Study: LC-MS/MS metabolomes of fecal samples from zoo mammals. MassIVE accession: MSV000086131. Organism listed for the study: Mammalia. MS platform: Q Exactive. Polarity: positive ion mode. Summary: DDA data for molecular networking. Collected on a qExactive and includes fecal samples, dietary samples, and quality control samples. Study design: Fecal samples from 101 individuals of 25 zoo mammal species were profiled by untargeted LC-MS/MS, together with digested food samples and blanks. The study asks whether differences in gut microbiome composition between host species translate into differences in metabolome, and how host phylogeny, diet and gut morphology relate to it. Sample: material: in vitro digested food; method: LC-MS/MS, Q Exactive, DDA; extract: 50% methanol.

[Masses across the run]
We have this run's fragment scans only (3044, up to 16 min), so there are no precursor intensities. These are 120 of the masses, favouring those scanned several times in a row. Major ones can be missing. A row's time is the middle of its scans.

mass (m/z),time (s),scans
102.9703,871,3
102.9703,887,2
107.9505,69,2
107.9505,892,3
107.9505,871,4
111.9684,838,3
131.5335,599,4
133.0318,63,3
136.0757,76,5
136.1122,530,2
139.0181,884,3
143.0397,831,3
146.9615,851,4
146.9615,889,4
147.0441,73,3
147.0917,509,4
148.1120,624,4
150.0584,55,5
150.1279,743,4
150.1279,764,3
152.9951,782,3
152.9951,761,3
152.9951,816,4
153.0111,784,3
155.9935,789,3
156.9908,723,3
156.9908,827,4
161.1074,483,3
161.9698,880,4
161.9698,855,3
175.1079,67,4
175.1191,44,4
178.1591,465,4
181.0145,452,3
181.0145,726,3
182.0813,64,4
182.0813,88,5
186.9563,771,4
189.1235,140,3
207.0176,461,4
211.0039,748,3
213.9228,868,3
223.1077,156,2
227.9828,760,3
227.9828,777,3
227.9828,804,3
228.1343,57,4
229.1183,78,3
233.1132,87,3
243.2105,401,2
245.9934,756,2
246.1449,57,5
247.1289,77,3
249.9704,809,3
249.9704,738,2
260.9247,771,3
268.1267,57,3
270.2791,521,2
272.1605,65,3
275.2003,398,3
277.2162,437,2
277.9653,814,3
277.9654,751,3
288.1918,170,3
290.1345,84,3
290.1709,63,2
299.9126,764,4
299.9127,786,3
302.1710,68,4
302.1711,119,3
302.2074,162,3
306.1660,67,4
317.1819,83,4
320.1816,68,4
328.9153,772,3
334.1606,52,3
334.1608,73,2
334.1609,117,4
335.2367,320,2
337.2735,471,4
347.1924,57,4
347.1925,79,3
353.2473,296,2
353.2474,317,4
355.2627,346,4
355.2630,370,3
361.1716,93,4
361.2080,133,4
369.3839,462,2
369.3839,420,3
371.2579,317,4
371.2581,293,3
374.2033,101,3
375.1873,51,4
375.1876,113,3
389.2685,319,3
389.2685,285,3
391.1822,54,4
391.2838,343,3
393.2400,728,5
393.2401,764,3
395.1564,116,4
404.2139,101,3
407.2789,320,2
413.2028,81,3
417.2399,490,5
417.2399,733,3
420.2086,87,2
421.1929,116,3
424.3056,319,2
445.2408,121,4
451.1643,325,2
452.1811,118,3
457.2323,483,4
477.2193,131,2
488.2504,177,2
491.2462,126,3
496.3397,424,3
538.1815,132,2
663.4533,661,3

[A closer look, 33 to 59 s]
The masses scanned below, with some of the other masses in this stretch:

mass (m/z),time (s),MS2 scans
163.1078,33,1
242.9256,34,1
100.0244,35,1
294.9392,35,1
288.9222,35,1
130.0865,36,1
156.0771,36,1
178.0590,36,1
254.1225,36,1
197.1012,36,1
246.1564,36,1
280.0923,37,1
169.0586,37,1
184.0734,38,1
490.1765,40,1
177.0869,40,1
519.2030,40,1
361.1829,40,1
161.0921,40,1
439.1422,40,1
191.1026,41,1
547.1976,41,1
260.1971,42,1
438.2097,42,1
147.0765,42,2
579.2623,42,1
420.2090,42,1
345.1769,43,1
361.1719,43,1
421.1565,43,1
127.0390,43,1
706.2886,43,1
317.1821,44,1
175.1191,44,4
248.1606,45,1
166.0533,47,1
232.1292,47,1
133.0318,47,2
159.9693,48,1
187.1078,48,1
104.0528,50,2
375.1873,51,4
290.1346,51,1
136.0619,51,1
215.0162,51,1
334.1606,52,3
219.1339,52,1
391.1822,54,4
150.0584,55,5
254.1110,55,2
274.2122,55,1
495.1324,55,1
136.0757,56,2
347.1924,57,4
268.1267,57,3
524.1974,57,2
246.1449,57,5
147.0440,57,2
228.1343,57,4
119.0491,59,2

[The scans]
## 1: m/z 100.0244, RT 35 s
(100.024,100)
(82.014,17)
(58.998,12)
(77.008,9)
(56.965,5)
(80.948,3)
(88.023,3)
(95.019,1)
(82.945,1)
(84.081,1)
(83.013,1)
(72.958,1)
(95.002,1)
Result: Probably not a sample metabolite as such: magnesium adduct ion, MgC2H6NO2+. Confidence 0.65.

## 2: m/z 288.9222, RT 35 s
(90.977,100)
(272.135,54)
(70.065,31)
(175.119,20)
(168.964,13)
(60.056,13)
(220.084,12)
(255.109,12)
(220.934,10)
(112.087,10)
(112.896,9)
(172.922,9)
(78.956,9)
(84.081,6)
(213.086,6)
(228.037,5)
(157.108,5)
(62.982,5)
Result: Likely inorganic or metal-containing ion. A better scan would help confirm this. Confidence 0.77.

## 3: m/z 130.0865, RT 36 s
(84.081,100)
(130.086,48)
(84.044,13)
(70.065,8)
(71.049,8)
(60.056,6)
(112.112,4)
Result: Tentatively Pipecolic acid, O=C(O)C1CCCCN1 (C6H11NO2, [M+H]+). Confidence 0.68. Likely class: Carboxylic acids and derivatives.
Possible structures for C6H11NO2 [M+H]+ (probability):
  68% Pipecolic acid, O=C(O)C1CCCCN1
  32% not listed
Peak formulas, by exact mass:
  70.065 C4H8N+ (C2H4O2 lost)
  71.049 C4H7O+ (C2H5NO lost)
  84.044 C4H6NO+ (C2H6O lost)
  84.081 C5H10N+ (CH2O2 lost)
  130.086 C6H12NO2+ precursor

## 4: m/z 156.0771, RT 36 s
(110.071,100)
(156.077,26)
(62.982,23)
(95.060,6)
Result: Likely histidine, NC(Cc1c[nH]cn1)C(=O)O (C6H9N3O2, [M+H]+). Confidence 0.89.
Possible structures for C6H9N3O2 [M+H]+ (probability):
  89% histidine, NC(Cc1c[nH]cn1)C(=O)O
  11% not listed
Peak formulas, by exact mass:
  95.060 C5H7N2+ (CH3NO2 lost)
  110.071 C5H8N3+ histidine immonium
  156.077 C6H10N3O2+ precursor

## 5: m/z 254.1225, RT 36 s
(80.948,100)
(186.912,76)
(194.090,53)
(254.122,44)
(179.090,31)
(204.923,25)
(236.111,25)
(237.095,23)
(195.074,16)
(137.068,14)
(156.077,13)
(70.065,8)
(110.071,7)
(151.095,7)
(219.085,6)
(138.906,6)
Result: The ion is C8H17N5NaO3+. Another ion of the same compound would help confirm this.

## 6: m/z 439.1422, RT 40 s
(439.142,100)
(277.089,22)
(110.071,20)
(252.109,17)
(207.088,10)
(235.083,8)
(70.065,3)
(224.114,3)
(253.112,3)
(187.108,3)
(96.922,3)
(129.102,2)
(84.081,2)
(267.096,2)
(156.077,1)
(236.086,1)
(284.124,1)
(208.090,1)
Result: Neutral losses: C6H10O5 to 277.089. Fragments with one fitting formula: 156.077 C6H10N3O2+, 129.102 C6H13N2O+, 110.071 C5H8N3+, 84.081 C5H10N+, 70.065 C4H8N+. Possible markers: 110.071 (histidine immonium).

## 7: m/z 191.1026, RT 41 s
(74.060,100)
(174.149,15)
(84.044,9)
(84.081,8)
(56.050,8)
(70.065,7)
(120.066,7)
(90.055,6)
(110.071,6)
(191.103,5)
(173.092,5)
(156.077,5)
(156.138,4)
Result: C7H15N2O4+; most likely C7H14N2O4 as [M+H]+. No structure assigned. Confidence 0.97. Likely class: Carboxylic acids and derivatives.
Possible structures for C7H14N2O4 [M+H]+ (probability):
  41% H-thr-ala-oh, CC(NC(=O)C(N)C(C)O)C(=O)O
  8% alanyl-threonine, CC(N)C(=O)NC(C(=O)O)C(C)O
  51% not listed
Peak formulas, by exact mass:
  56.050 C3H6N+ (C4H9NO4 lost)
  70.065 C4H8N+ (C3H7NO4 lost)
  74.060 C3H8NO+ (C4H7NO3 lost)
  84.044 C4H6NO+ (C3H9NO3 lost)
  84.081 C5H10N+ (C2H5NO4 lost)
  90.055 C3H8NO2+ (C4H7NO2 lost)
  120.066 C4H10NO3+ (C3H5NO lost)
  173.092 C7H13N2O3+ (H2O lost)
  191.103 C7H15N2O4+ precursor

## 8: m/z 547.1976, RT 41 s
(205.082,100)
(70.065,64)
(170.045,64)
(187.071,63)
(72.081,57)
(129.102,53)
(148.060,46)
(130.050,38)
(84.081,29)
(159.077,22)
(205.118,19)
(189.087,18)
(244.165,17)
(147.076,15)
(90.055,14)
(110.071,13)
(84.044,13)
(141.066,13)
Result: Tentative formulas, best first: C32H27N4O5+, score 0.23. Fragments with one fitting formula: 170.045 C7H8NO4+, 159.077 C6H11N2O3+, 148.060 C5H10NO4+, 147.076 C5H11N2O3+, 141.066 C6H9N2O2+, 130.050 C5H8NO3+, 129.102 C6H13N2O+, 110.071 C5H8N3+, 90.055 C3H8NO2+, 84.081 C5H10N+, 84.044 C4H6NO+, 72.081 C4H10N+, 70.065 C4H8N+. Possible markers: 84.081 (lysine or pipecolate immonium), 70.065 (proline immonium).

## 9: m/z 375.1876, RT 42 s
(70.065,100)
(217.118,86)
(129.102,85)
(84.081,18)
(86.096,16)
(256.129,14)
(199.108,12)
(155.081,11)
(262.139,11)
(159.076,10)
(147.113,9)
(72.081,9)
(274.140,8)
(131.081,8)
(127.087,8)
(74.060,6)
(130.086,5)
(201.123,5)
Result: C15H27N4O7+; most likely C15H26N4O7 as [M+H]+. No structure assigned. Confidence 0.98.
Peak formulas, by exact mass:
  70.065 C4H8N+
  72.081 C4H10N+
  74.060 C3H8NO+
  84.081 C5H10N+
  86.096 C5H12N+
  127.087 C6H11N2O+
  129.102 C6H13N2O+
  130.086 C6H12NO2+
  131.081 C5H11N2O2+
  147.113 C6H15N2O2+
  155.081 C7H11N2O2+
  159.076 C6H11N2O3+
  199.108 C9H15N2O3+ (C6H12N2O4 lost)
  201.123 C9H17N2O3+ (C6H10N2O4 lost)
  217.118 C9H17N2O4+ (C6H10N2O3 lost)
  256.129 C11H18N3O4+ (C4H9NO3 lost)
  262.139 C10H20N3O5+ (C5H7NO2 lost)
  274.140 C11H20N3O5+ (C4H7NO2 lost)

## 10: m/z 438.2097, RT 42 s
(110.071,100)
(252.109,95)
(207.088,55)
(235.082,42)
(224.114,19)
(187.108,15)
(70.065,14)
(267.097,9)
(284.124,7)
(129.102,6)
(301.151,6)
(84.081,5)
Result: C18H28N7O6+; most likely C18H27N7O6 as [M+H]+. No structure assigned. Confidence 0.99.
Possible structures for C18H27N7O6 [M+H]+ (probability):
  22% CC(NC(=O)C1CCCN1C(=O)C(CC(N)=O)NC(=O)C(N)Cc1cnc[nH]1)C(=O)O (in silico)
  78% not listed
Peak formulas, by exact mass:
  70.065 C4H8N+
  84.081 C5H10N+
  110.071 C5H8N3+
  129.102 C6H13N2O+
  187.108 C8H15N2O3+
  207.088 C9H11N4O2+
  224.114 C9H14N5O2+
  235.082 C10H11N4O3+
  252.109 C10H14N5O3+ (C8H14N2O3 lost)
  267.097 C12H15N2O5+ (C6H13N5O lost)
  284.124 C12H18N3O5+ (C6H10N4O lost)
  301.151 C12H21N4O5+ (C6H7N3O lost)

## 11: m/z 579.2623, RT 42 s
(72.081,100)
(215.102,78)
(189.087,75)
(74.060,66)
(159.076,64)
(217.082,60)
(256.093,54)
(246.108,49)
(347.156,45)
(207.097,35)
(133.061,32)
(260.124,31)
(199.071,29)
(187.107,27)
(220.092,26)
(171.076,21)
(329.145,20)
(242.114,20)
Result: C22H39N6O12+; most likely C22H38N6O12 as [M+H]+. No structure assigned. Confidence 0.93.
Peak formulas, by exact mass:
  72.081 C4H10N+
  74.060 C3H8NO+
  133.061 C4H9N2O3+
  159.076 C6H11N2O3+
  171.076 C7H11N2O3+
  187.107 C8H15N2O3+
  189.087 C7H13N2O4+
  199.071 C8H11N2O4+
  207.097 C7H15N2O5+
  215.102 C9H15N2O4+
  217.082 C8H13N2O5+
  220.092 C7H14N3O5+
  242.114 C10H16N3O4+
  246.108 C9H16N3O5+
  256.093 C10H14N3O5+
  260.124 C10H18N3O5+
  347.156 C13H23N4O7+

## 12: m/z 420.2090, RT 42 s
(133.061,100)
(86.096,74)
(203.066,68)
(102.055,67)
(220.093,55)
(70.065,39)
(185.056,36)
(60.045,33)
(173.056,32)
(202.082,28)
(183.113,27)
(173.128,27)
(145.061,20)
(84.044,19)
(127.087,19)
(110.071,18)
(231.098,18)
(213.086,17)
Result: C16H30N5O8+; most likely C16H29N5O8 as [M+H]+. No structure assigned. Confidence 0.98.
Possible structures for C16H29N5O8 [M+H]+ (probability):
  10% CC(C)CC(N)C(=O)NC(CO)C(=O)NC(CO)C(=O)NC(CC(N)=O)C(=O)O (in silico)
  90% not listed
Peak formulas, by exact mass:
  60.045 C2H6NO+
  70.065 C4H8N+
  84.044 C4H6NO+
  86.096 C5H12N+
  102.055 C4H8NO2+
  110.071 C5H8N3+
  127.087 C6H11N2O+
  133.061 C4H9N2O3+
  145.061 C5H9N2O3+
  173.056 C6H9N2O4+
  173.128 C8H17N2O2+
  183.113 C9H15N2O2+
  185.056 C7H9N2O4+
  202.082 C7H12N3O4+
  203.066 C7H11N2O5+
  220.093 C7H14N3O5+
  231.098 C9H15N2O5+ (C7H15N3O3 lost)

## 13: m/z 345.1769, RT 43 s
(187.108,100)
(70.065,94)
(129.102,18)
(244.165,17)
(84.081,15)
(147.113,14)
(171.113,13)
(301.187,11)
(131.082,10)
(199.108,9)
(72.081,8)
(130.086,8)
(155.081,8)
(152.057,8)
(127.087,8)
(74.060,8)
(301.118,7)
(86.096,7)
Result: C14H25N4O6+; most likely C14H24N4O6 as [M+H]+. No structure assigned. Confidence 0.98.
Peak formulas, by exact mass:
  70.065 C4H8N+
  72.081 C4H10N+
  74.060 C3H8NO+
  84.081 C5H10N+
  86.096 C5H12N+
  127.087 C6H11N2O+
  129.102 C6H13N2O+
  130.086 C6H12NO2+
  131.082 C5H11N2O2+
  147.113 C6H15N2O2+ (C8H10N2O4 lost)
  155.081 C7H11N2O2+ (C7H14N2O4 lost)
  171.113 C8H15N2O2+ (C6H10N2O4 lost)
  187.108 C8H15N2O3+ (C6H10N2O3 lost)
  199.108 C9H15N2O3+ (C5H10N2O3 lost)
  244.165 C11H22N3O3+ (C3H3NO3 lost)
  301.187 C13H25N4O4+ (CO2 lost)

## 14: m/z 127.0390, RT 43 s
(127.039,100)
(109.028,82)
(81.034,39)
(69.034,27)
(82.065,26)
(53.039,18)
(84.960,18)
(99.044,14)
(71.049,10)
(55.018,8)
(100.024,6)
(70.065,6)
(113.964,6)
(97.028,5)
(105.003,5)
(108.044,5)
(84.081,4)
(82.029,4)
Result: The ion is C6H7O3+. Confidence 0.98.
Peak formulas, by exact mass:
  53.039 C4H5+ (C2H2O3 lost)
  55.018 C3H3O+ (C3H4O2 lost)
  69.034 C4H5O+ (C2H2O2 lost)
  71.049 C4H7O+ (C2O2 lost)
  81.034 C5H5O+ (CH2O2 lost)
  97.028 C5H5O2+ (CH2O lost)
  99.044 C5H7O2+ (CO lost)
  109.028 C6H5O2+ (H2O lost)
  127.039 C6H7O3+ precursor

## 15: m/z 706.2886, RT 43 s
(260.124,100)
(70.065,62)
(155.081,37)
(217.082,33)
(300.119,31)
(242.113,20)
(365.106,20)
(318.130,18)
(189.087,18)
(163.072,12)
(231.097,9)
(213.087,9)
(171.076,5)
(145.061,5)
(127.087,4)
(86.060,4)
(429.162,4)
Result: C27H44N7O15+; most likely C27H43N7O15 as [M+H]+. No structure assigned. Confidence 0.97.
Peak formulas, by exact mass:
  70.065 C4H8N+
  86.060 C4H8NO+
  127.087 C6H11N2O+
  145.061 C5H9N2O3+
  155.081 C7H11N2O2+
  163.072 C5H11N2O4+
  171.076 C7H11N2O3+
  189.087 C7H13N2O4+
  213.087 C9H13N2O4+
  217.082 C8H13N2O5+
  231.097 C9H15N2O5+
  242.113 C10H16N3O4+
  260.124 C10H18N3O5+
  300.119 C12H18N3O6+
  318.130 C12H20N3O7+
  365.106 C10H17N6O9+
  429.162 C17H25N4O9+

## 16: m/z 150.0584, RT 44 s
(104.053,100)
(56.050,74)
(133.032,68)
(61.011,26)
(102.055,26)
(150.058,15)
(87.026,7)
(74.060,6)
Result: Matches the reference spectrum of Methionine. Formula C5H11NO2S, ion [M+H]+, structure CSCCC(N)C(=O)O.
Peak formulas, by exact mass:
  56.050 C3H6N+ (C2H6O2S lost)
  61.011 C2H5S+ (C3H7NO2 lost)
  74.060 C3H8NO+ (C2H4OS lost)
  87.026 C4H7S+ (CH5NO2 lost)
  102.055 C4H8NO2+ (CH4S lost)
  104.053 C4H10NS+ (CH2O2 lost)
  133.032 C5H9O2S+ (NH3 lost)
  150.058 C5H12NO2S+ precursor

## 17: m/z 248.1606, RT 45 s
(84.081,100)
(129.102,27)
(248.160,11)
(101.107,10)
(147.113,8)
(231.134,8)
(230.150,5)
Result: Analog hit: Lysyl-serine | NCCCCC(N)C(=O)NC(CO)C(=O)O | [M+H]+ | delta +14.0157 | +CH2. Likely C10H21N3O4, observed as [M+H]+. Probably one more CH2 (methylated form or homolog); the site is not known.
Peak formulas, by exact mass:
  84.081 C5H10N+ (C5H12N2O4 lost)
  101.107 C5H13N2+ (C5H9NO4 lost)
  129.102 C6H13N2O+ (C4H9NO3 lost)
  147.113 C6H15N2O2+ (C4H7NO2 lost)
  230.150 C10H20N3O3+ (H2O lost)
  231.134 C10H19N2O4+ (NH3 lost)
  248.160 C10H22N3O4+ precursor

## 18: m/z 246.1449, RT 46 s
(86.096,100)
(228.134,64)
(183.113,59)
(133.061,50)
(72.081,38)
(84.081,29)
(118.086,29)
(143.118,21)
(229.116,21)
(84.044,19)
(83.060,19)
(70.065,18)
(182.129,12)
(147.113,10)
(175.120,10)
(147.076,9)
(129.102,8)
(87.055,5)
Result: C10H20N3O4+; most likely C10H19N3O4 as [M+H]+. No structure assigned. Confidence 0.97.
Peak formulas, by exact mass:
  70.065 C4H8N+ (C6H12N2O4 lost)
  72.081 C4H10N+ (C6H10N2O4 lost)
  83.060 C4H7N2+ (C6H13NO4 lost)
  84.044 C4H6NO+ (C6H14N2O3 lost)
  84.081 C5H10N+ (C5H10N2O4 lost)
  86.096 C5H12N+ (C5H8N2O4 lost)
  87.055 C3H7N2O+ (C7H13NO3 lost)
  118.086 C5H12NO2+ (C5H8N2O2 lost)
  129.102 C6H13N2O+ (C4H7NO3 lost)
  133.061 C4H9N2O3+ (C6H11NO lost)
  143.118 C7H15N2O+ (C3H5NO3 lost)
  147.076 C5H11N2O3+ (C5H9NO lost)
  147.113 C6H15N2O2+ (C4H5NO2 lost)
  182.129 C9H16N3O+ (CH2O2 + H2O lost)
  183.113 C9H15N2O2+ (CH5NO2 lost)
  228.134 C10H18N3O3+ (H2O lost)

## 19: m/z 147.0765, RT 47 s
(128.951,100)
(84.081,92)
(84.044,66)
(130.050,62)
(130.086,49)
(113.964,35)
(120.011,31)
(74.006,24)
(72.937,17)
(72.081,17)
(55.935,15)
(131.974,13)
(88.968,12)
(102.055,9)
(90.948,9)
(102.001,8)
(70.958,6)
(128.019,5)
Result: The ion is C5H11N2O3+. A better scan would help confirm this. Much of the strong signal is not assigned to this ion.

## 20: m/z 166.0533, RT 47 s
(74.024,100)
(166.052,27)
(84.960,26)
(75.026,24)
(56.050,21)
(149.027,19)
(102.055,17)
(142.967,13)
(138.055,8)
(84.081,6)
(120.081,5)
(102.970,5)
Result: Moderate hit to Methionine sulfoxide, CS(=O)CCC(N)C(=O)O; C5H11NO3S as [M+H]+. The formula is firmer than the structure.
Peak formulas, by exact mass:
  56.050 C3H6N+ (C2H6O3S lost)
  74.024 C2H4NO2+ (C3H8OS lost)
  102.055 C4H8NO2+ (CH4OS lost)
  149.027 C5H9O3S+ (NH3 lost)
  166.052 C5H12NO3S+ precursor

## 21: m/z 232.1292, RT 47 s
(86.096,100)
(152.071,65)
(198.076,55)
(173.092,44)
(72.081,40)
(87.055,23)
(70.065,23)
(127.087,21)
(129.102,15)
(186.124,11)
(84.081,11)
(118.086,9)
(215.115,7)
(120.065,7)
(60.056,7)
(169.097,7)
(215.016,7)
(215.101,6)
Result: C9H18N3O4+; most likely C9H17N3O4 as [M+H]+. No structure assigned. Confidence 0.97.
Possible structures for C9H17N3O4 [M+H]+ (probability):
  32% Asn-Val, CC(C)C(NC(=O)C(N)CC(N)=O)C(=O)O
  68% not listed
Peak formulas, by exact mass:
  70.065 C4H8N+ (C5H10N2O4 lost)
  72.081 C4H10N+ (C5H8N2O4 lost)
  84.081 C5H10N+ (C4H8N2O4 lost)
  86.096 C5H12N+ (C4H6N2O4 lost)
  87.055 C3H7N2O+ (C6H11NO3 lost)
  118.086 C5H12NO2+ (C4H6N2O2 lost)
  120.065 C4H10NO3+ (C5H8N2O lost)
  127.087 C6H11N2O+ (C3H7NO3 lost)
  129.102 C6H13N2O+ (C3H5NO3 lost)
  152.071 C8H10NO2+
  169.097 C8H13N2O2+ (CH5NO2 lost)
  173.092 C7H13N2O3+ (C2H5NO lost)
  186.124 C8H16N3O2+ (CH2O2 lost)

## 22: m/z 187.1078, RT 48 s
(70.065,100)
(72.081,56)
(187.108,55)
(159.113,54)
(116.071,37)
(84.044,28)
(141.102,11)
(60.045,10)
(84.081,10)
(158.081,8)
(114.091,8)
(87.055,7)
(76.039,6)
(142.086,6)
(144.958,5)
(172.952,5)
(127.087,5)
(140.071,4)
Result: The ion is C8H15N2O3+. Possibly formed in the source. Confidence 0.99.
Peak formulas, by exact mass:
  60.045 C2H6NO+ (C6H9NO2 lost)
  70.065 C4H8N+ (C4H7NO3 lost)
  72.081 C4H10N+ (C4H5NO3 lost)
  76.039 C2H6NO2+ (C6H9NO lost)
  84.044 C4H6NO+ (C4H9NO2 lost)
  84.081 C5H10N+ (C3H5NO3 lost)
  87.055 C3H7N2O+ (C5H8O2 lost)
  114.091 C6H12NO+ (C2H3NO2 lost)
  116.071 C5H10NO2+ (C3H5NO lost)
  127.087 C6H11N2O+ (C2H4O2 lost)
  140.071 C7H10NO2+ (CH5NO lost)
  141.102 C7H13N2O+ (CH2O2 lost)
  142.086 C7H12NO2+ (CH3NO lost)
  158.081 C7H12NO3+ (CH3N lost)
  159.113 C7H15N2O2+ (CO lost)
  187.108 C8H15N2O3+ precursor

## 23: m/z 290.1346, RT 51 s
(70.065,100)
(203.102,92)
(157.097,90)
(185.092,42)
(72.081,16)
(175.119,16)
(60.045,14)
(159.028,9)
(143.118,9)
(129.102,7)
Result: C11H20N3O6+; most likely C11H19N3O6 as [M+H]+. No structure assigned. Confidence 1.00.
Possible structures for C11H19N3O6 [M+H]+ (probability):
  41% Ser-Pro-Ser, NC(CO)C(=O)N1CCCC1C(=O)NC(CO)C(=O)O
  3% Pro-Ser-Ser, O=C(O)C(CO)NC(=O)C(CO)NC(=O)C1CCCN1
  56% not listed
Peak formulas, by exact mass:
  60.045 C2H6NO+
  70.065 C4H8N+
  72.081 C4H10N+
  129.102 C6H13N2O+ (C5H7NO5 lost)
  143.118 C7H15N2O+ (C4H5NO5 lost)
  157.097 C7H13N2O2+ (C4H7NO4 lost)
  159.028 C6H7O5+ (C5H13N3O lost)
  185.092 C8H13N2O3+ (C3H7NO3 lost)
  203.102 C8H15N2O4+ (C3H5NO2 lost)

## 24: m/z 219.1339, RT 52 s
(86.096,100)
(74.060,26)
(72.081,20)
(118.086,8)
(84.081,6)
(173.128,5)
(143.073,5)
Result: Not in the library, but it fragments like Thr-Ile (CCC(C)C(NC(=O)C(N)C(C)O)C(=O)O) offset by -14.0157 = -CH2. That gives C9H18N2O4 ([M+H]+). Most simply one CH2 fewer (demethylated form or lower homolog), position undetermined. The scaffold is a hypothesis.
Peak formulas, by exact mass:
  72.081 C4H10N+ (C5H9NO4 lost)
  74.060 C3H8NO+ (C6H11NO3 lost)
  84.081 C5H10N+ (C4H9NO4 lost)
  86.096 C5H12N+ (C4H7NO4 lost)
  118.086 C5H12NO2+ (C4H7NO2 lost)
  173.128 C8H17N2O2+ (CH2O2 lost)

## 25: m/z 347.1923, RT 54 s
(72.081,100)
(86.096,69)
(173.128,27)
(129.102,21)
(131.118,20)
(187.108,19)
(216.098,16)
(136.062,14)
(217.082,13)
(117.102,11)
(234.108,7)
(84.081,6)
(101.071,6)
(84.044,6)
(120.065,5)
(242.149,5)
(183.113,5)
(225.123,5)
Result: C14H27N4O6+; most likely C14H26N4O6 as [M+H]+. No structure assigned. Confidence 0.99.
Possible structures for C14H26N4O6 [M+H]+ (probability):
  10% Leu-Gln-Ser, CC(C)CC(N)C(=O)NC(CCC(N)=O)C(=O)NC(CO)C(=O)O
  4% Ile-Gln-Ser, CCC(C)C(N)C(=O)NC(CCC(N)=O)C(=O)NC(CO)C(=O)O
  86% not listed
Peak formulas, by exact mass:
  72.081 C4H10N+
  84.044 C4H6NO+
  84.081 C5H10N+
  86.096 C5H12N+
  101.071 C4H9N2O+
  117.102 C5H13N2O+
  120.065 C4H10NO3+
  129.102 C6H13N2O+
  131.118 C6H15N2O+
  173.128 C8H17N2O2+ (C6H10N2O4 lost)
  183.113 C9H15N2O2+ (C5H12N2O4 lost)
  187.108 C8H15N2O3+ (C6H12N2O3 lost)
  216.098 C8H14N3O4+ (C6H13NO2 lost)
  217.082 C8H13N2O5+ (C6H14N2O lost)
  225.123 C11H17N2O3+ (C3H10N2O3 lost)
  234.108 C8H16N3O5+ (C6H11NO lost)
  242.149 C11H20N3O3+ (C3H7NO3 lost)

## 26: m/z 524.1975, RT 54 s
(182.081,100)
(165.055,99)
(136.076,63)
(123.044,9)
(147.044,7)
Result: Formula only (level 4): ion C21H34NO14+; adduct uncertain.
Peak formulas, by exact mass:
  123.044 C7H7O2+
  147.044 C9H7O2+
  165.055 C9H9O3+
  182.081 C9H12NO3+

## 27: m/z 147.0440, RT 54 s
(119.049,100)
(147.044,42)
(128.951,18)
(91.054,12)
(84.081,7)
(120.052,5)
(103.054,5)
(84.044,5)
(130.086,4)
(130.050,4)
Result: The ion is C9H7O2+. Possibly formed in the source. Confidence 1.00.
Peak formulas, by exact mass:
  91.054 C7H7+ (C2O2 lost)
  103.054 C8H7+ (CO2 lost)
  119.049 C8H7O+ (CO lost)
  147.044 C9H7O2+ precursor

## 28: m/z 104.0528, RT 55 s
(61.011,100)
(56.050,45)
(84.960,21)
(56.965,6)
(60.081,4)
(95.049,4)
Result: The ion is C4H10NS+. Possibly formed in the source. Confidence 1.00.
Peak formulas, by exact mass:
  56.050 C3H6N+ (CH4S lost)
  60.081 C3H10N+ (CS lost)
  61.011 C2H5S+ (C2H5N lost)

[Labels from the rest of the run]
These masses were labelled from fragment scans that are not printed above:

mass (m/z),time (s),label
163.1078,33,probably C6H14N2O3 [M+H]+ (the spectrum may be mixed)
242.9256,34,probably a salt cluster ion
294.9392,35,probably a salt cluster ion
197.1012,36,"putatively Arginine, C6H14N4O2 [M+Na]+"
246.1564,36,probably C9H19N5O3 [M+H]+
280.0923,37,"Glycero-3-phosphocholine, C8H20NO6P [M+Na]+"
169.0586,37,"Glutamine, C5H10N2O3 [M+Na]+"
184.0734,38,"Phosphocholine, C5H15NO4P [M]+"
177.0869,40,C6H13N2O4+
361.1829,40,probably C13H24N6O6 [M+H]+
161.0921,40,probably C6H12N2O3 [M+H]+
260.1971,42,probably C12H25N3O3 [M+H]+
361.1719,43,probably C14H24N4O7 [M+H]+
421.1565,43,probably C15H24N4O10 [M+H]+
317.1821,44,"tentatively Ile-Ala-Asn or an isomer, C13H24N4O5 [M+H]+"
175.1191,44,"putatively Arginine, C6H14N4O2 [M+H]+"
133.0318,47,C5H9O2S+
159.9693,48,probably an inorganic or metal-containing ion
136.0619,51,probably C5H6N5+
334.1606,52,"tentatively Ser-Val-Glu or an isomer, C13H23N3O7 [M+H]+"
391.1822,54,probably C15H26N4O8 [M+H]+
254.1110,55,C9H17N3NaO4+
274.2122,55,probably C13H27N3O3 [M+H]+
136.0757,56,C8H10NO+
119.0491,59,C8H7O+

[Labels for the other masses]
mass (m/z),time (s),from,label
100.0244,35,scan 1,probably a magnesium adduct ion
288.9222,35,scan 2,probably an inorganic or metal-containing ion
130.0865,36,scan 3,"tentatively Pipecolic acid, C6H11NO2 [M+H]+"
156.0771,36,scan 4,"likely histidine, C6H9N3O2 [M+H]+"
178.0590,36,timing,probably [M+Na]+ of the molecule that gives 156.0771 (likely histidine)
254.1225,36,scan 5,probably C8H17N5NaO3+
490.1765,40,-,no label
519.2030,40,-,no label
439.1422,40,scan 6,no label
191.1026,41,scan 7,probably C7H14N2O4 [M+H]+
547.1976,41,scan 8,no label
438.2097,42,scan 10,probably C18H27N7O6 [M+H]+
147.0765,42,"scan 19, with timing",probably [M+H]+ of the molecule that gives 169.0586 (Glutamine)
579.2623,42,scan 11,probably C22H38N6O12 [M+H]+
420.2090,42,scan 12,probably C16H29N5O8 [M+H]+
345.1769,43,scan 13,probably C14H24N4O6 [M+H]+
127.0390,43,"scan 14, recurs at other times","C6H7O3+ (perhaps background, or a peak's tail)"
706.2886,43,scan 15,probably C27H43N7O15 [M+H]+
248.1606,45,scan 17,probably C10H21N3O4 [M+H]+
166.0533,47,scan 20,"tentatively Methionine sulfoxide or an isomer, C5H11NO3S [M+H]+"
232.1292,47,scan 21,probably C9H17N3O4 [M+H]+
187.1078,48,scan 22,C8H15N2O3+
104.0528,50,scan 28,C4H10NS+
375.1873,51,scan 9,probably C15H26N4O7 [M+H]+
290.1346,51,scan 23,probably C11H19N3O6 [M+H]+
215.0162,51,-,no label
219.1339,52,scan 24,probably C9H18N2O4 [M+H]+
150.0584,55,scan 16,"putatively Methionine, C5H11NO2S [M+H]+"
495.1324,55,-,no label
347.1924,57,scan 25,probably C14H26N4O6 [M+H]+
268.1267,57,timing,probably [M+Na]+ of the molecule that gives 246.1449 (C10H19N3O4)
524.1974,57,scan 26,C21H34NO14+
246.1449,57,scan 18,probably C10H19N3O4 [M+H]+
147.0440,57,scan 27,C9H7O2+
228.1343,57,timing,probably [M+H-H2O]+ of the molecule that gives 246.1449 (C10H19N3O4)

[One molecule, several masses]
- At 36 s, 2 masses probably come from one molecule, likely histidine (C6H9N3O2): 156.0771 [M+H]+ and 178.0590 [M+Na]+.
- At 37 s, 2 masses probably come from one molecule, Glutamine (C5H10N2O3): 169.0586 [M+Na]+ and 147.0765 [M+H]+.
- At 57 s, 3 masses probably come from one molecule, C10H19N3O4: 246.1449 [M+H]+, 268.1267 [M+Na]+ and 228.1343 [M+H-H2O]+.